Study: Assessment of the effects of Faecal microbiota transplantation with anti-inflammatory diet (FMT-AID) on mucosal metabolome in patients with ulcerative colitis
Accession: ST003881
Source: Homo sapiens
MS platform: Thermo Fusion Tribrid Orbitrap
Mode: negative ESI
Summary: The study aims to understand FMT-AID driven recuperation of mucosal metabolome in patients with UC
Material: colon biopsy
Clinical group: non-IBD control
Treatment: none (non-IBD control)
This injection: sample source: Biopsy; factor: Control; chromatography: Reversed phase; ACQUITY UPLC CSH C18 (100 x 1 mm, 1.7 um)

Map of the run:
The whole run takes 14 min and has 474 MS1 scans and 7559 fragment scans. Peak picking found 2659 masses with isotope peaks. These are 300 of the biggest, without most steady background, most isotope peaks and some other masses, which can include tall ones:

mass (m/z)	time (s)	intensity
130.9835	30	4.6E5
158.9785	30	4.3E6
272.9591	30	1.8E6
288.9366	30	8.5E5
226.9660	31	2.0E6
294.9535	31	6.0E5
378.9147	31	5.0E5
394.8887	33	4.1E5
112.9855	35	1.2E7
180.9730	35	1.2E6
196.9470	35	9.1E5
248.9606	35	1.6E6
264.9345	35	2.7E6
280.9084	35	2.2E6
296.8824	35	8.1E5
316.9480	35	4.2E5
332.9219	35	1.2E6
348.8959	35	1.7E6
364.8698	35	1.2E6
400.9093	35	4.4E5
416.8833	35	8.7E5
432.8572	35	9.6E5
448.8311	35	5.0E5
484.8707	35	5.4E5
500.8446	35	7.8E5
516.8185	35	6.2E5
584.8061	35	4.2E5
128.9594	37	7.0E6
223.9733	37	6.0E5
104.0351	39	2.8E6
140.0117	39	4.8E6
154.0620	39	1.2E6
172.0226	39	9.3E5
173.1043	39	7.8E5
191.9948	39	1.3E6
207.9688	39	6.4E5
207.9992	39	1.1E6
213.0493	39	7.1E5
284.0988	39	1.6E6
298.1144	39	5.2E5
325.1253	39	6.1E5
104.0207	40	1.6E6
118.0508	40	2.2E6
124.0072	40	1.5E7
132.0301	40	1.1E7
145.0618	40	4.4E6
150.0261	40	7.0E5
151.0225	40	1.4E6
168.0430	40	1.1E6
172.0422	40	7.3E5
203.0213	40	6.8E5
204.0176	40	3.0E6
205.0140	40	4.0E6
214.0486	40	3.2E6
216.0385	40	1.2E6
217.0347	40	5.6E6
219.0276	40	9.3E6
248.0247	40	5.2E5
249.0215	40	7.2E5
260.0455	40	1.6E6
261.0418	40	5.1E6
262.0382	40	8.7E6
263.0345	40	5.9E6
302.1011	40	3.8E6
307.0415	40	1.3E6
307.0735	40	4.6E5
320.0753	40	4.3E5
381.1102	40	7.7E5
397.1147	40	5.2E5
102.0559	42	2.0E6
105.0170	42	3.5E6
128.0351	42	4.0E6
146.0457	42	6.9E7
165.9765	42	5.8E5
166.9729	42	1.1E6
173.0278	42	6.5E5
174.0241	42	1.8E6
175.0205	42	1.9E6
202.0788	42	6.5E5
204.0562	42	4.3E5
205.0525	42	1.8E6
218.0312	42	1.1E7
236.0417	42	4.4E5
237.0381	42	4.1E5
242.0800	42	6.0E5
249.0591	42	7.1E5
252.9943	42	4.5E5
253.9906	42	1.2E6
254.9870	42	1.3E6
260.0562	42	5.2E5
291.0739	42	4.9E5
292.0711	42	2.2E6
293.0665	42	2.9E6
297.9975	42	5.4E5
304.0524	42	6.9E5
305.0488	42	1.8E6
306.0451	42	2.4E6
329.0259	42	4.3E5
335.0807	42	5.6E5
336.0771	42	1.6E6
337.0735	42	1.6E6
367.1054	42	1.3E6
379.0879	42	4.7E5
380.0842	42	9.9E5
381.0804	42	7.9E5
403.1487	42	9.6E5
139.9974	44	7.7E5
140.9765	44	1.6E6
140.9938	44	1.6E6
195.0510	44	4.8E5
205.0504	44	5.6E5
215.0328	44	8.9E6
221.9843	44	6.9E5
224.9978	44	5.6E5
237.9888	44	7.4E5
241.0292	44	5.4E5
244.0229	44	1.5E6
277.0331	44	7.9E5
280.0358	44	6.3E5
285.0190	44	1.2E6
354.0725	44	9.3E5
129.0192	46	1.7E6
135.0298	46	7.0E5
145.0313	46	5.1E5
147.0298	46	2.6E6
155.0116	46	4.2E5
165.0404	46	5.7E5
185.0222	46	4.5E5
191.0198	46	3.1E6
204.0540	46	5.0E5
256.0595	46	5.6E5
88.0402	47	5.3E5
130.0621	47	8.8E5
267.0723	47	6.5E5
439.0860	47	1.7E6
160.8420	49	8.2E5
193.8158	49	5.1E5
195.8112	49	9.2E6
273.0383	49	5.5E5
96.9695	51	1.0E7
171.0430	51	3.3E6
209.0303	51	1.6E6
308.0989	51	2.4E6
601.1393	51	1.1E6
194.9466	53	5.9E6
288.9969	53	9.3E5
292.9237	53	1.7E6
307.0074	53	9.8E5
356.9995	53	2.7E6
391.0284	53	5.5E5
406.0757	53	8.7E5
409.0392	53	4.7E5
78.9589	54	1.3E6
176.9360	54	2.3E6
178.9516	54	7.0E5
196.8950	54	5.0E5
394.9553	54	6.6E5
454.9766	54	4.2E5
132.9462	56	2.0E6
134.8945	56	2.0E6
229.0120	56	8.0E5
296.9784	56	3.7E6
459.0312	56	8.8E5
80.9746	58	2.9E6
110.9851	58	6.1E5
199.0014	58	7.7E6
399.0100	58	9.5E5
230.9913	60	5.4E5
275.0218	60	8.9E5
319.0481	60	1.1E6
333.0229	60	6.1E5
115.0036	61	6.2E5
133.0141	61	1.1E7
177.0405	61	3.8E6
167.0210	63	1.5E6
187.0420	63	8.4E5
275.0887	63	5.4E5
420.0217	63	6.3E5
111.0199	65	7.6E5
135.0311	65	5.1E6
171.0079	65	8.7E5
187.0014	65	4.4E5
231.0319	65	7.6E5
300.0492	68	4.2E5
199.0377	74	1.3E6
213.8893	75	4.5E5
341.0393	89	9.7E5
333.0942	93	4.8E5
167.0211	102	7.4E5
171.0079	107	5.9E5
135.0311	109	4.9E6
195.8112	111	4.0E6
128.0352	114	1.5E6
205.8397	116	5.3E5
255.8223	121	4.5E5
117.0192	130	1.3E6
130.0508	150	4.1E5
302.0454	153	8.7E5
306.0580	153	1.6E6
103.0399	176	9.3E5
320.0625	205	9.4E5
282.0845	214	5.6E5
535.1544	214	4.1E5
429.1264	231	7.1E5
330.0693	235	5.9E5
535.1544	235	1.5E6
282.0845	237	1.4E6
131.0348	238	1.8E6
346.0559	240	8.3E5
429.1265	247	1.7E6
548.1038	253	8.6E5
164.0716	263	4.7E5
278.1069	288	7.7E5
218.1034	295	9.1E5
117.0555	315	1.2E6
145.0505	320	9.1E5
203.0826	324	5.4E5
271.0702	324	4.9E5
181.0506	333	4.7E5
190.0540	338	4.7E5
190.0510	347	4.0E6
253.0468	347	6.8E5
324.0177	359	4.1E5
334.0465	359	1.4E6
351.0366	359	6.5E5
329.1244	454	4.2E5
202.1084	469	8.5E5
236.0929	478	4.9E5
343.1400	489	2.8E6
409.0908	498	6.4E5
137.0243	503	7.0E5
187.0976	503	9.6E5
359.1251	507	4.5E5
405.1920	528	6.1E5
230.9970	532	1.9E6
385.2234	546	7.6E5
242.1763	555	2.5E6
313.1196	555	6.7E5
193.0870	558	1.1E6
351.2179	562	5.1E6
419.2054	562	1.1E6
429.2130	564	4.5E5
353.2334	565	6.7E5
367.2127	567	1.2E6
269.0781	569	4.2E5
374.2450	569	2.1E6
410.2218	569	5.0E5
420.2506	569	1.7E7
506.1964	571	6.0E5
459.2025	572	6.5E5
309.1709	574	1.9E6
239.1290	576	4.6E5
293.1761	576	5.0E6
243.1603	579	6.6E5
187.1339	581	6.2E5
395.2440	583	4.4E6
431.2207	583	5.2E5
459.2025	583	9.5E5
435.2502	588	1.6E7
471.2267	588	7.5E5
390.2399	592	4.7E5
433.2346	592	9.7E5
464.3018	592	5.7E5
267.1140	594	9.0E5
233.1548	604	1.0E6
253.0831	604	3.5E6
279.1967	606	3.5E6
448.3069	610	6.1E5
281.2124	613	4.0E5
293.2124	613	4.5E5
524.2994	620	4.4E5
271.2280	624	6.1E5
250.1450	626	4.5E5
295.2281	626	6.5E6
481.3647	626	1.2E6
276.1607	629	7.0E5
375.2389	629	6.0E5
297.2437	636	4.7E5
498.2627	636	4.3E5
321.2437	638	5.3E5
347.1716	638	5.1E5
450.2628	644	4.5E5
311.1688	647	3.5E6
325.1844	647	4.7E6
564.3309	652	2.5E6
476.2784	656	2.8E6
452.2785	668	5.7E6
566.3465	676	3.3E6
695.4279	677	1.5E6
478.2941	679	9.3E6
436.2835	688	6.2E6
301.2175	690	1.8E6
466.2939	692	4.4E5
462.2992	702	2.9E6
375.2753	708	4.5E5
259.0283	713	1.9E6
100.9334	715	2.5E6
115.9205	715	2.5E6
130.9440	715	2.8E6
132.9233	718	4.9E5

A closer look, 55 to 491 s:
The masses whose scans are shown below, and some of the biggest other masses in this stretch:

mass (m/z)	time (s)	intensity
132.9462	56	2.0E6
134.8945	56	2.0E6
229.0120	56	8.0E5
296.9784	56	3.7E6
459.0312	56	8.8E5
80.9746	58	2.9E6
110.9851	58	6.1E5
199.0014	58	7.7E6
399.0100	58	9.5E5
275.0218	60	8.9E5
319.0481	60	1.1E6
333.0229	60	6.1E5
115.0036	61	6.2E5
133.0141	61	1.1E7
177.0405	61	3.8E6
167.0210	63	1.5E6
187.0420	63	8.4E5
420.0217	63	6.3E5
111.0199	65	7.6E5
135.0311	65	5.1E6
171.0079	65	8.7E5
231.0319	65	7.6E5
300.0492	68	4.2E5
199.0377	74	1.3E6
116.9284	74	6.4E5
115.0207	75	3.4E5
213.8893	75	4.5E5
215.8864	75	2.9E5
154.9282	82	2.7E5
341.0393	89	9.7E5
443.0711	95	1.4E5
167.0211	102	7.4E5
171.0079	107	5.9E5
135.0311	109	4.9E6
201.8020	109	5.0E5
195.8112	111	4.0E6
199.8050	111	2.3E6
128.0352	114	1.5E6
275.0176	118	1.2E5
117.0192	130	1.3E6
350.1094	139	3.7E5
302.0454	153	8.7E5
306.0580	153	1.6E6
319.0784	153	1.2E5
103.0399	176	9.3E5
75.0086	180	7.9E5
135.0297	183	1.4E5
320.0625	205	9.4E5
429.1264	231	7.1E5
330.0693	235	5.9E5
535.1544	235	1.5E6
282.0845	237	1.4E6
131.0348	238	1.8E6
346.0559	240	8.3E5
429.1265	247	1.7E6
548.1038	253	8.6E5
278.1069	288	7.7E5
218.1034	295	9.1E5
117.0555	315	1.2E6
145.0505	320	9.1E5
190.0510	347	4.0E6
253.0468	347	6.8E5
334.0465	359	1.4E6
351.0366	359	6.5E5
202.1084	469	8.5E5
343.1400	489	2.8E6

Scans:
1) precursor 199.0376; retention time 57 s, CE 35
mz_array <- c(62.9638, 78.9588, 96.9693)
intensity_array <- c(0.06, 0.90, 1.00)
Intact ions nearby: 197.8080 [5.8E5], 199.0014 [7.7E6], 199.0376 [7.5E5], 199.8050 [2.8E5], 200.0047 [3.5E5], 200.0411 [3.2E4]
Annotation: Ion C5H12O6P-, likely [M-H]- of C5H13O6P; structure open. Confidence 0.90.
Candidates for C5H13O6P [M-H]-, with the chance of each:
- [(2R,3S)-2,3,4-trihydroxypentyl] dihydrogen phosphite, CC(O)C(O)C(O)COP(O)O, p=9%
- OCC(CO)(CO)COP(O)O, p=4%
- other, p=87%
Fragment ions:
- 78.9588 = O3P-
- 96.9693 = H2O4P-

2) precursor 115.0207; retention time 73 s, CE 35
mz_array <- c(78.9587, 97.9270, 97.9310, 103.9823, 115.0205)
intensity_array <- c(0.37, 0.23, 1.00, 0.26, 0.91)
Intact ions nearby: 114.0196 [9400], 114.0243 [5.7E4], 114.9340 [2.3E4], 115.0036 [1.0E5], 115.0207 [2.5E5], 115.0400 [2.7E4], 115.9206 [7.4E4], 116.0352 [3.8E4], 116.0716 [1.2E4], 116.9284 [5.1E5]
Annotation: Likely inorganic or metal-containing ion. Confidence 0.65.

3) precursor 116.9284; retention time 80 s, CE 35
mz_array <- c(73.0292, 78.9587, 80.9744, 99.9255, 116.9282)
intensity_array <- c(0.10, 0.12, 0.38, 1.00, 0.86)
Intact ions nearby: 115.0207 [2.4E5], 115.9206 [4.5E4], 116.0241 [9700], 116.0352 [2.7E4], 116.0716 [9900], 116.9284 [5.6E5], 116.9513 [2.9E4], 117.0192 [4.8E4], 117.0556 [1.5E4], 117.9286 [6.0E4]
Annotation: Likely inorganic or metal-containing ion. Confidence 0.80.

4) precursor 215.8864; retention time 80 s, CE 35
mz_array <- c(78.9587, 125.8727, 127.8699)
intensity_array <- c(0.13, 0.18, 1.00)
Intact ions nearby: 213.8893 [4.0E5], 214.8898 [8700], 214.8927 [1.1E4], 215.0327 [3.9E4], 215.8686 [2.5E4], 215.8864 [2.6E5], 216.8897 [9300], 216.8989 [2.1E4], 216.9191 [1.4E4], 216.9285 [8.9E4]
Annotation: Likely inorganic or metal-containing ion. Confidence 0.80.

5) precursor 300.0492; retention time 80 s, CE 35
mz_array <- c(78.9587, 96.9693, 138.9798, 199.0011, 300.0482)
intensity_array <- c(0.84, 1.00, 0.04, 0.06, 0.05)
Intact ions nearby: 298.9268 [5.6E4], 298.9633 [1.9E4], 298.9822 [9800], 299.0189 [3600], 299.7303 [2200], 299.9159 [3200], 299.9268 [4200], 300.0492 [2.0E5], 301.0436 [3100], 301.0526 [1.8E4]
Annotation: [M-H]- of C8H16NO9P; best candidate, uncertain: N-Acetyl-D-Glucosamine 6-Phosphate, CC(=O)NC1C(O)OC(COP(=O)(O)O)C(O)C1O. Confidence 0.61.
Candidates for C8H16NO9P [M-H]-, with the chance of each:
- N-Acetyl-D-Glucosamine 6-Phosphate, CC(=O)NC1C(O)OC(COP(=O)(O)O)C(O)C1O, p=61%
- CC(=O)NC(C=O)C(O)C(O)C(O)COP(=O)(O)O, p=7%
- other, p=32%
Fragment ions:
- 78.9587 = O3P-
- 96.9693 = H2O4P-
- 138.9798 = C2H4O5P-
- 199.0011 = C4H8O7P-
- 300.0482 = C8H15NO9P- precursor

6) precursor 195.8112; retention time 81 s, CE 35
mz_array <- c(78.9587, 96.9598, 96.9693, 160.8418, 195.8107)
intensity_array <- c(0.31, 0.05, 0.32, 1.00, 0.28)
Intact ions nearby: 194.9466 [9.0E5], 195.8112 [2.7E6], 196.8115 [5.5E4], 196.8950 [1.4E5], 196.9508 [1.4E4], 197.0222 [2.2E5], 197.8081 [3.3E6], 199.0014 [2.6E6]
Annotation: Likely inorganic or metal-containing ion. Confidence 0.80.

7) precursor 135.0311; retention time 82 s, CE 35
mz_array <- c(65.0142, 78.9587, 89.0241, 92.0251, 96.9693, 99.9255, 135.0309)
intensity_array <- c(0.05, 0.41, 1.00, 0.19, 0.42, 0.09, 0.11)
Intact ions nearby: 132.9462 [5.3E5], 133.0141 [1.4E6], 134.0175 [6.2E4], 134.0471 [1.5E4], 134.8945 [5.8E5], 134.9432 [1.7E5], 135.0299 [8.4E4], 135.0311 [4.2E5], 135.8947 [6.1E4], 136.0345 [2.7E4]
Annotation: Composition C5H3N4O-; not identified further. A better scan would help confirm this. The spectrum may be mixed.

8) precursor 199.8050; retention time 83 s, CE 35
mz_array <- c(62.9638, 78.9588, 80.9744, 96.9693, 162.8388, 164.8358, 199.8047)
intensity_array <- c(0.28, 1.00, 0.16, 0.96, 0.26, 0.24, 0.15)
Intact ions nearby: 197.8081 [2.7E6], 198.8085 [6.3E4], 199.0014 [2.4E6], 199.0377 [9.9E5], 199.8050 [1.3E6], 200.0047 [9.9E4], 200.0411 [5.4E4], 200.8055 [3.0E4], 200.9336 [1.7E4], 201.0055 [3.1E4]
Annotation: Likely inorganic or metal-containing ion. Confidence 0.80.

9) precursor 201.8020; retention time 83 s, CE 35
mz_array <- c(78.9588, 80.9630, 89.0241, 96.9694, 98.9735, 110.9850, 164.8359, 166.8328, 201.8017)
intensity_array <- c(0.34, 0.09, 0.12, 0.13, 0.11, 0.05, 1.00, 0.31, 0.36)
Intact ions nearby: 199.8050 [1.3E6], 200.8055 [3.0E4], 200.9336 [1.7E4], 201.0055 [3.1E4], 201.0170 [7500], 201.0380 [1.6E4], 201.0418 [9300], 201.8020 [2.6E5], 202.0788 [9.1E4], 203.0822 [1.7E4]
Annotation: Likely inorganic or metal-containing ion. Confidence 0.80.

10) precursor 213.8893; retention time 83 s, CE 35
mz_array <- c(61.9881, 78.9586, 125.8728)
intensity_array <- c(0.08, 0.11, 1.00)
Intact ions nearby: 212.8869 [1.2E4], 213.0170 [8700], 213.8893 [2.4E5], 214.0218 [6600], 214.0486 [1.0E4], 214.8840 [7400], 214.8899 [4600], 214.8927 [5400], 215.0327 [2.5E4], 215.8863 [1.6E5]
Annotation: Likely inorganic or metal-containing ion. Confidence 0.80.

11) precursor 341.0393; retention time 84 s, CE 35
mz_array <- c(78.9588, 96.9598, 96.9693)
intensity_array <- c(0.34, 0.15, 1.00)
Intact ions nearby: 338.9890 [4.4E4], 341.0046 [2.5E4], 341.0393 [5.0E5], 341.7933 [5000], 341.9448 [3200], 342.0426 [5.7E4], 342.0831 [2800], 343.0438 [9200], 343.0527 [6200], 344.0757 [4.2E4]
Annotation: Likely inorganic or metal-containing ion. Confidence 0.80.

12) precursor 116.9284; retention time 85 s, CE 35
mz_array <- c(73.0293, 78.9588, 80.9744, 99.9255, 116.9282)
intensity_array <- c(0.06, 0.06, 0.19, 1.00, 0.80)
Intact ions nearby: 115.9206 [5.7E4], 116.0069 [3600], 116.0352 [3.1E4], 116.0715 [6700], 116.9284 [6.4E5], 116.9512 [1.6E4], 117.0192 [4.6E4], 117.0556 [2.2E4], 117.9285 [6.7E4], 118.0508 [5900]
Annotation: Likely inorganic or metal-containing ion. Confidence 0.80.

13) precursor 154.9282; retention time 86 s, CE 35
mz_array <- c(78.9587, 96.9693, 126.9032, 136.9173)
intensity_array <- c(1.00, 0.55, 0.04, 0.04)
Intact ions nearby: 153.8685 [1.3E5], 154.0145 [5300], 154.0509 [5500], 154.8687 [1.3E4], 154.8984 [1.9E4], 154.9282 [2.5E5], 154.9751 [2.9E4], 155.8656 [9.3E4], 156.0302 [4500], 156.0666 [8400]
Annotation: Likely inorganic or metal-containing ion. Confidence 0.80.

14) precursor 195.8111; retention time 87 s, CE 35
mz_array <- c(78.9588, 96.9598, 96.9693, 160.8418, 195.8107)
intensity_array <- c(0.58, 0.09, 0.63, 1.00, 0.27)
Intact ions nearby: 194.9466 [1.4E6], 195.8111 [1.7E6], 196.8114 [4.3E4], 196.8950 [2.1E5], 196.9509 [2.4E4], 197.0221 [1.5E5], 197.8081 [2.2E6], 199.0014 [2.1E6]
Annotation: Likely inorganic or metal-containing ion. Confidence 0.80.

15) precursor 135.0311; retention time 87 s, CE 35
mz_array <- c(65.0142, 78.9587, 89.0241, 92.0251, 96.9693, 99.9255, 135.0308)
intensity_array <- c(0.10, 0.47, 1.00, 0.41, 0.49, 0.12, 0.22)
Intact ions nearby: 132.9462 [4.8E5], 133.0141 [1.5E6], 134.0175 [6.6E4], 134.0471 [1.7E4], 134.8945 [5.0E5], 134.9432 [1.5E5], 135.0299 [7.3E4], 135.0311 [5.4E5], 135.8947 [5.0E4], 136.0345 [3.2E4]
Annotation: Composition C5H3N4O-; not identified further. A better scan would help confirm this. The spectrum may be mixed.

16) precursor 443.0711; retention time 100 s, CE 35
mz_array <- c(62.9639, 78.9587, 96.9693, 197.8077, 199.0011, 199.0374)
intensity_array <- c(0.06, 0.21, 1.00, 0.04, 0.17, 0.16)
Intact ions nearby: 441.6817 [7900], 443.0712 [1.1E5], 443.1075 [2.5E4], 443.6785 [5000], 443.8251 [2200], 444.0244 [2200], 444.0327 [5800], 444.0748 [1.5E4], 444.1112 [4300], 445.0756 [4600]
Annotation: Likely inorganic or metal-containing ion. Confidence 0.65.

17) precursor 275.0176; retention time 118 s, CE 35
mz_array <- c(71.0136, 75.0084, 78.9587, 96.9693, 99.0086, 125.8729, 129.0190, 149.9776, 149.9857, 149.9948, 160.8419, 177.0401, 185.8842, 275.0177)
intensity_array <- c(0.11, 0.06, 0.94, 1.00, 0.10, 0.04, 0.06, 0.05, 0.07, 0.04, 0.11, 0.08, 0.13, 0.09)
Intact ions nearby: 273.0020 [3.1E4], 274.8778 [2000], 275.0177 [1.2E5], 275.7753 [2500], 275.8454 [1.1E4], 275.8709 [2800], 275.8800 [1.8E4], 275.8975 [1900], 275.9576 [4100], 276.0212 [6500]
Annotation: Composition C6H12O10P-; not identified further. Confidence 1.00. Likely class: Organooxygen compounds.
Fragment ions:
- 71.0136 = C3H3O2-
- 75.0084 = C2H3O3-
- 78.9587 = O3P-
- 96.9693 = H2O4P-
- 99.0086 = C4H3O3-
- 129.0190 = C5H5O4-
- 177.0401 = C6H9O6- (H3PO4 lost)
- 275.0177 = C6H12O10P- precursor

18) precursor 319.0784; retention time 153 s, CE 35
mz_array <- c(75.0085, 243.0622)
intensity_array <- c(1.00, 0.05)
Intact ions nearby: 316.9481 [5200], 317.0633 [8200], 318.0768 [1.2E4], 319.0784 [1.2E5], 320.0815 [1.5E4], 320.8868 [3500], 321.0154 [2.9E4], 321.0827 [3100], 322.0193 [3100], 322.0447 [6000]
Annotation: Ion formula probably C11H15N2O9-. Confidence 0.89.
Fragment ions:
- 75.0085 = C2H3O3-
- 243.0622 = C9H11N2O6- (C2H4O3 lost)

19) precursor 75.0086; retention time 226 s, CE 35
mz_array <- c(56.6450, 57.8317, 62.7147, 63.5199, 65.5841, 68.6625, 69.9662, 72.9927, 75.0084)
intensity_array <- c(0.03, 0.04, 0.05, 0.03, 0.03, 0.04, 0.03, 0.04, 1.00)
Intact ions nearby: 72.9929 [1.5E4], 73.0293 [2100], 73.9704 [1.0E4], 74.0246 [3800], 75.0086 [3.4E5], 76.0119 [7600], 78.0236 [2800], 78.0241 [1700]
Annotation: Ion C2H3O3-, likely [M-H]- of C2H4O3; structure open.

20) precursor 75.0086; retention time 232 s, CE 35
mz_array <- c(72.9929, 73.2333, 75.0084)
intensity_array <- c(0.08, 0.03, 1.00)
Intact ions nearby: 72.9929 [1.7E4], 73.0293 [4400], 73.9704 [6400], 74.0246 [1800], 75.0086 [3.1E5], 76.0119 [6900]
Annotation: Composition C2H3O3-; not identified further. A better scan would help confirm this.

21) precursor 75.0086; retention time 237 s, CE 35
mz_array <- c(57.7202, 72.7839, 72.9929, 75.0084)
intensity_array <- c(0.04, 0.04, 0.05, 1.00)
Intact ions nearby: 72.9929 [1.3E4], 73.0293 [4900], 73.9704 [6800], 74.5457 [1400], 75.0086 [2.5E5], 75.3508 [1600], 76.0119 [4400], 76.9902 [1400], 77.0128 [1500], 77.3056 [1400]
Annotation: Composition C2H3O3-; not identified further. A better scan would help confirm this.

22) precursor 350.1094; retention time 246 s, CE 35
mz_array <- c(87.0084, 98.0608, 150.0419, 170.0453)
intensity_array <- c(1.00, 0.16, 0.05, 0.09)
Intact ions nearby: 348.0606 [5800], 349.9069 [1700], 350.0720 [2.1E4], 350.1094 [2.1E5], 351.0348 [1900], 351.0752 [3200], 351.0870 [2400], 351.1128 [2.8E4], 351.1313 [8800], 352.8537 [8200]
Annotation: Ion C13H20NO10-, likely [M-H]- of C13H21NO10; structure open. Confidence 0.97. Likely class: Organooxygen compounds.
Candidates for C13H21NO10 [M-H]-, with the chance of each:
- N-Acetyl-9-O-acetylneuraminic acid, CC(=O)NC1C(O)CC(O)(C(=O)O)OC1C(O)C(O)COC(C)=O, p=47%
- 7-O-Acetyl-N-acetylneuraminic acid, CC(=O)NC1C(O)CC(O)(C(=O)O)OC1C(OC(C)=O)C(O)CO, p=10%
- CC(=O)NC(C(O)CC(=O)C(=O)O)C(O)C(O)C(O)COC(C)=O, p=5%
- CC(=O)NC1C(O)CC(O)(C(=O)O)OC1C(O)C(CO)OC(C)=O, p=4%
- CC(=O)NC1C(OC(C)=O)CC(O)(C(=O)O)OC1C(O)C(O)CO, p=3%
- other, p=31%
Fragment ions:
- 87.0084 = C3H3O3-
- 98.0608 = C5H8NO-
- 170.0453 = C7H8NO4-

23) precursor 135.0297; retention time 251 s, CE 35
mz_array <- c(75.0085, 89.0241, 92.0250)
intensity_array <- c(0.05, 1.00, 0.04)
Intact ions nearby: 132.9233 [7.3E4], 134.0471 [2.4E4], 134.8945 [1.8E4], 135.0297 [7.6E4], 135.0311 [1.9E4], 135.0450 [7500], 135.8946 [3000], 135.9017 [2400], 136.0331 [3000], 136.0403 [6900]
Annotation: Composition C4H7O5-; not identified further. Possibly formed in the source. Confidence 1.00.
Fragment ions:
- 75.0085 = C2H3O3- (C2H4O2 lost)
- 89.0241 = C3H5O3- (CH2O2 lost)

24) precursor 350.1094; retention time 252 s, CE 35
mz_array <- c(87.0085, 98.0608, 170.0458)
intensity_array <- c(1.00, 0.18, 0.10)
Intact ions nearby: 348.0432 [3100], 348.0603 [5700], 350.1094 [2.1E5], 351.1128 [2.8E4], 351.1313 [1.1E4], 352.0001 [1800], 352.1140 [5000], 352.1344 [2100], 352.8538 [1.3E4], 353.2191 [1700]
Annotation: Ion C13H20NO10-, likely [M-H]- of C13H21NO10; structure open. Confidence 0.96.
Candidates for C13H21NO10 [M-H]-, with the chance of each:
- N-Acetyl-9-O-acetylneuraminic acid, CC(=O)NC1C(O)CC(O)(C(=O)O)OC1C(O)C(O)COC(C)=O, p=47%
- 7-O-Acetyl-N-acetylneuraminic acid, CC(=O)NC1C(O)CC(O)(C(=O)O)OC1C(OC(C)=O)C(O)CO, p=10%
- CC(=O)NC(C(O)CC(=O)C(=O)O)C(O)C(O)C(O)COC(C)=O, p=5%
- CC(=O)NC1C(O)CC(O)(C(=O)O)OC1C(O)C(CO)OC(C)=O, p=4%
- CC(=O)NC1C(OC(C)=O)CC(O)(C(=O)O)OC1C(O)C(O)CO, p=3%
- other, p=31%
Fragment ions:
- 87.0085 = C3H3O3-
- 98.0608 = C5H8NO-
- 170.0458 = C7H8NO4-

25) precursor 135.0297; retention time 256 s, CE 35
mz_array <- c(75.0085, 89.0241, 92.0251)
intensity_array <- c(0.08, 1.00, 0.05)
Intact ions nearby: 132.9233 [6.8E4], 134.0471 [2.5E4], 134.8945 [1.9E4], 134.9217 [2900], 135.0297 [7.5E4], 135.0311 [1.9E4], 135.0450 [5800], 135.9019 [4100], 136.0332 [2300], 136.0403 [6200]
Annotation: Composition C4H7O5-; not identified further. Possibly formed in the source. Confidence 1.00.
Fragment ions:
- 75.0085 = C2H3O3- (C2H4O2 lost)
- 89.0241 = C3H5O3- (CH2O2 lost)

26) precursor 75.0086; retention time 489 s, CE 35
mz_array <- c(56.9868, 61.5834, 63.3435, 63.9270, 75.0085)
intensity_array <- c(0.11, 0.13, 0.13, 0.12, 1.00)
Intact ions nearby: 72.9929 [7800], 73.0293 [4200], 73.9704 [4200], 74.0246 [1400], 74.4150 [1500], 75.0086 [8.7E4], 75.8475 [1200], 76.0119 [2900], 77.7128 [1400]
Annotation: Ion formula probably C2H3O3-. Possibly formed in the source.

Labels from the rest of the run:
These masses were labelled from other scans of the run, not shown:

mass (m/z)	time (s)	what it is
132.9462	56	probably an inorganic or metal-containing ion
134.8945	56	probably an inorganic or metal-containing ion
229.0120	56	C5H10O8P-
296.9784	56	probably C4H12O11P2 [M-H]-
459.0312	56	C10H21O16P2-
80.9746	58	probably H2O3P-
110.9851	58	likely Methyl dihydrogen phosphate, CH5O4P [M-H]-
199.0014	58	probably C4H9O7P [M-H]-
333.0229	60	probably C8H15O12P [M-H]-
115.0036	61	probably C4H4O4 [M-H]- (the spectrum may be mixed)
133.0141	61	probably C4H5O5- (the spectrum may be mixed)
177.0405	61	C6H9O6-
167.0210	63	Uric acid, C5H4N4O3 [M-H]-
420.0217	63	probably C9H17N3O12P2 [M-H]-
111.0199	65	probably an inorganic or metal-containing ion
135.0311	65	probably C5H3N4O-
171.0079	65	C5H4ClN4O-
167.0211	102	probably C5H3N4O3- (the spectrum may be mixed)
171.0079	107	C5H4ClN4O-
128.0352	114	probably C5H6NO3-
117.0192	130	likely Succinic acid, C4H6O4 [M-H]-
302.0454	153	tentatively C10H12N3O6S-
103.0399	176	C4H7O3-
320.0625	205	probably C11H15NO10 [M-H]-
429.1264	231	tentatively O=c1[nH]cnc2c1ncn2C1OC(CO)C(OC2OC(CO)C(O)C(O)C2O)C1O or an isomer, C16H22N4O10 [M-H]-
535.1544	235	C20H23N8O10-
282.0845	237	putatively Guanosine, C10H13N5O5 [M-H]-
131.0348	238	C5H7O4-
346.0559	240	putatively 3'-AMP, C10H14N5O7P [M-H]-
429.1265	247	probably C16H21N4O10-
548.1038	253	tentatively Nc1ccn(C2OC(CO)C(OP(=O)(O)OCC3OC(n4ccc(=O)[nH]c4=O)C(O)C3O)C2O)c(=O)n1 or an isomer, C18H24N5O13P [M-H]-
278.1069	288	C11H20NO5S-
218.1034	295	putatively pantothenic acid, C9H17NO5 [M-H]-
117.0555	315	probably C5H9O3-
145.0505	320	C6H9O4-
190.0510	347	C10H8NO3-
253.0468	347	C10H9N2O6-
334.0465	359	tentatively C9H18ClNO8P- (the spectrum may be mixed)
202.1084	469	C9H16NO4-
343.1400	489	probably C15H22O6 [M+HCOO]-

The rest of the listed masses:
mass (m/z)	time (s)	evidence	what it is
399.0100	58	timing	probably [2M-H]- of the molecule that gives 199.0014 (C4H9O7P)
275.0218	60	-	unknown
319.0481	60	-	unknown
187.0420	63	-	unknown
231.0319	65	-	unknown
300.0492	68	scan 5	tentatively N-Acetyl-D-Glucosamine 6-Phosphate, C8H16NO9P [M-H]-
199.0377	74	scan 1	probably C5H13O6P [M-H]-
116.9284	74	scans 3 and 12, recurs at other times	probably an inorganic or metal-containing ion (perhaps background, or a peak's tail)
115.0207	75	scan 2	probably an inorganic or metal-containing ion
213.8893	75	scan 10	probably an inorganic or metal-containing ion
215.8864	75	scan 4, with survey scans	probably an isotope peak of 213.8893
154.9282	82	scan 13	probably an inorganic or metal-containing ion
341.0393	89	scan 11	probably an inorganic or metal-containing ion
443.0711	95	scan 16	probably an inorganic or metal-containing ion
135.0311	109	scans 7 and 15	probably C5H3N4O- (the spectrum may be mixed)
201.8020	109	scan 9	probably an inorganic or metal-containing ion
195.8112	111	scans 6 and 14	probably an inorganic or metal-containing ion
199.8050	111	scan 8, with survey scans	probably an isotope peak of 197.8081
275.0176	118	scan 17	C6H12O10P-
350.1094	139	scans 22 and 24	probably C13H21NO10 [M-H]-
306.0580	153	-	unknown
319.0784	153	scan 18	tentatively C11H15N2O9-
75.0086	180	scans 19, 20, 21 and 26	probably C2H4O3 [M-H]-
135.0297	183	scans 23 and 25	C4H7O5-
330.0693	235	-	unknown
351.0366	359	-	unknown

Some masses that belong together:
- At 58 s, 2 masses probably come from one molecule, C4H9O7P: 199.0014 [M-H]- and 399.0100 [2M-H]-.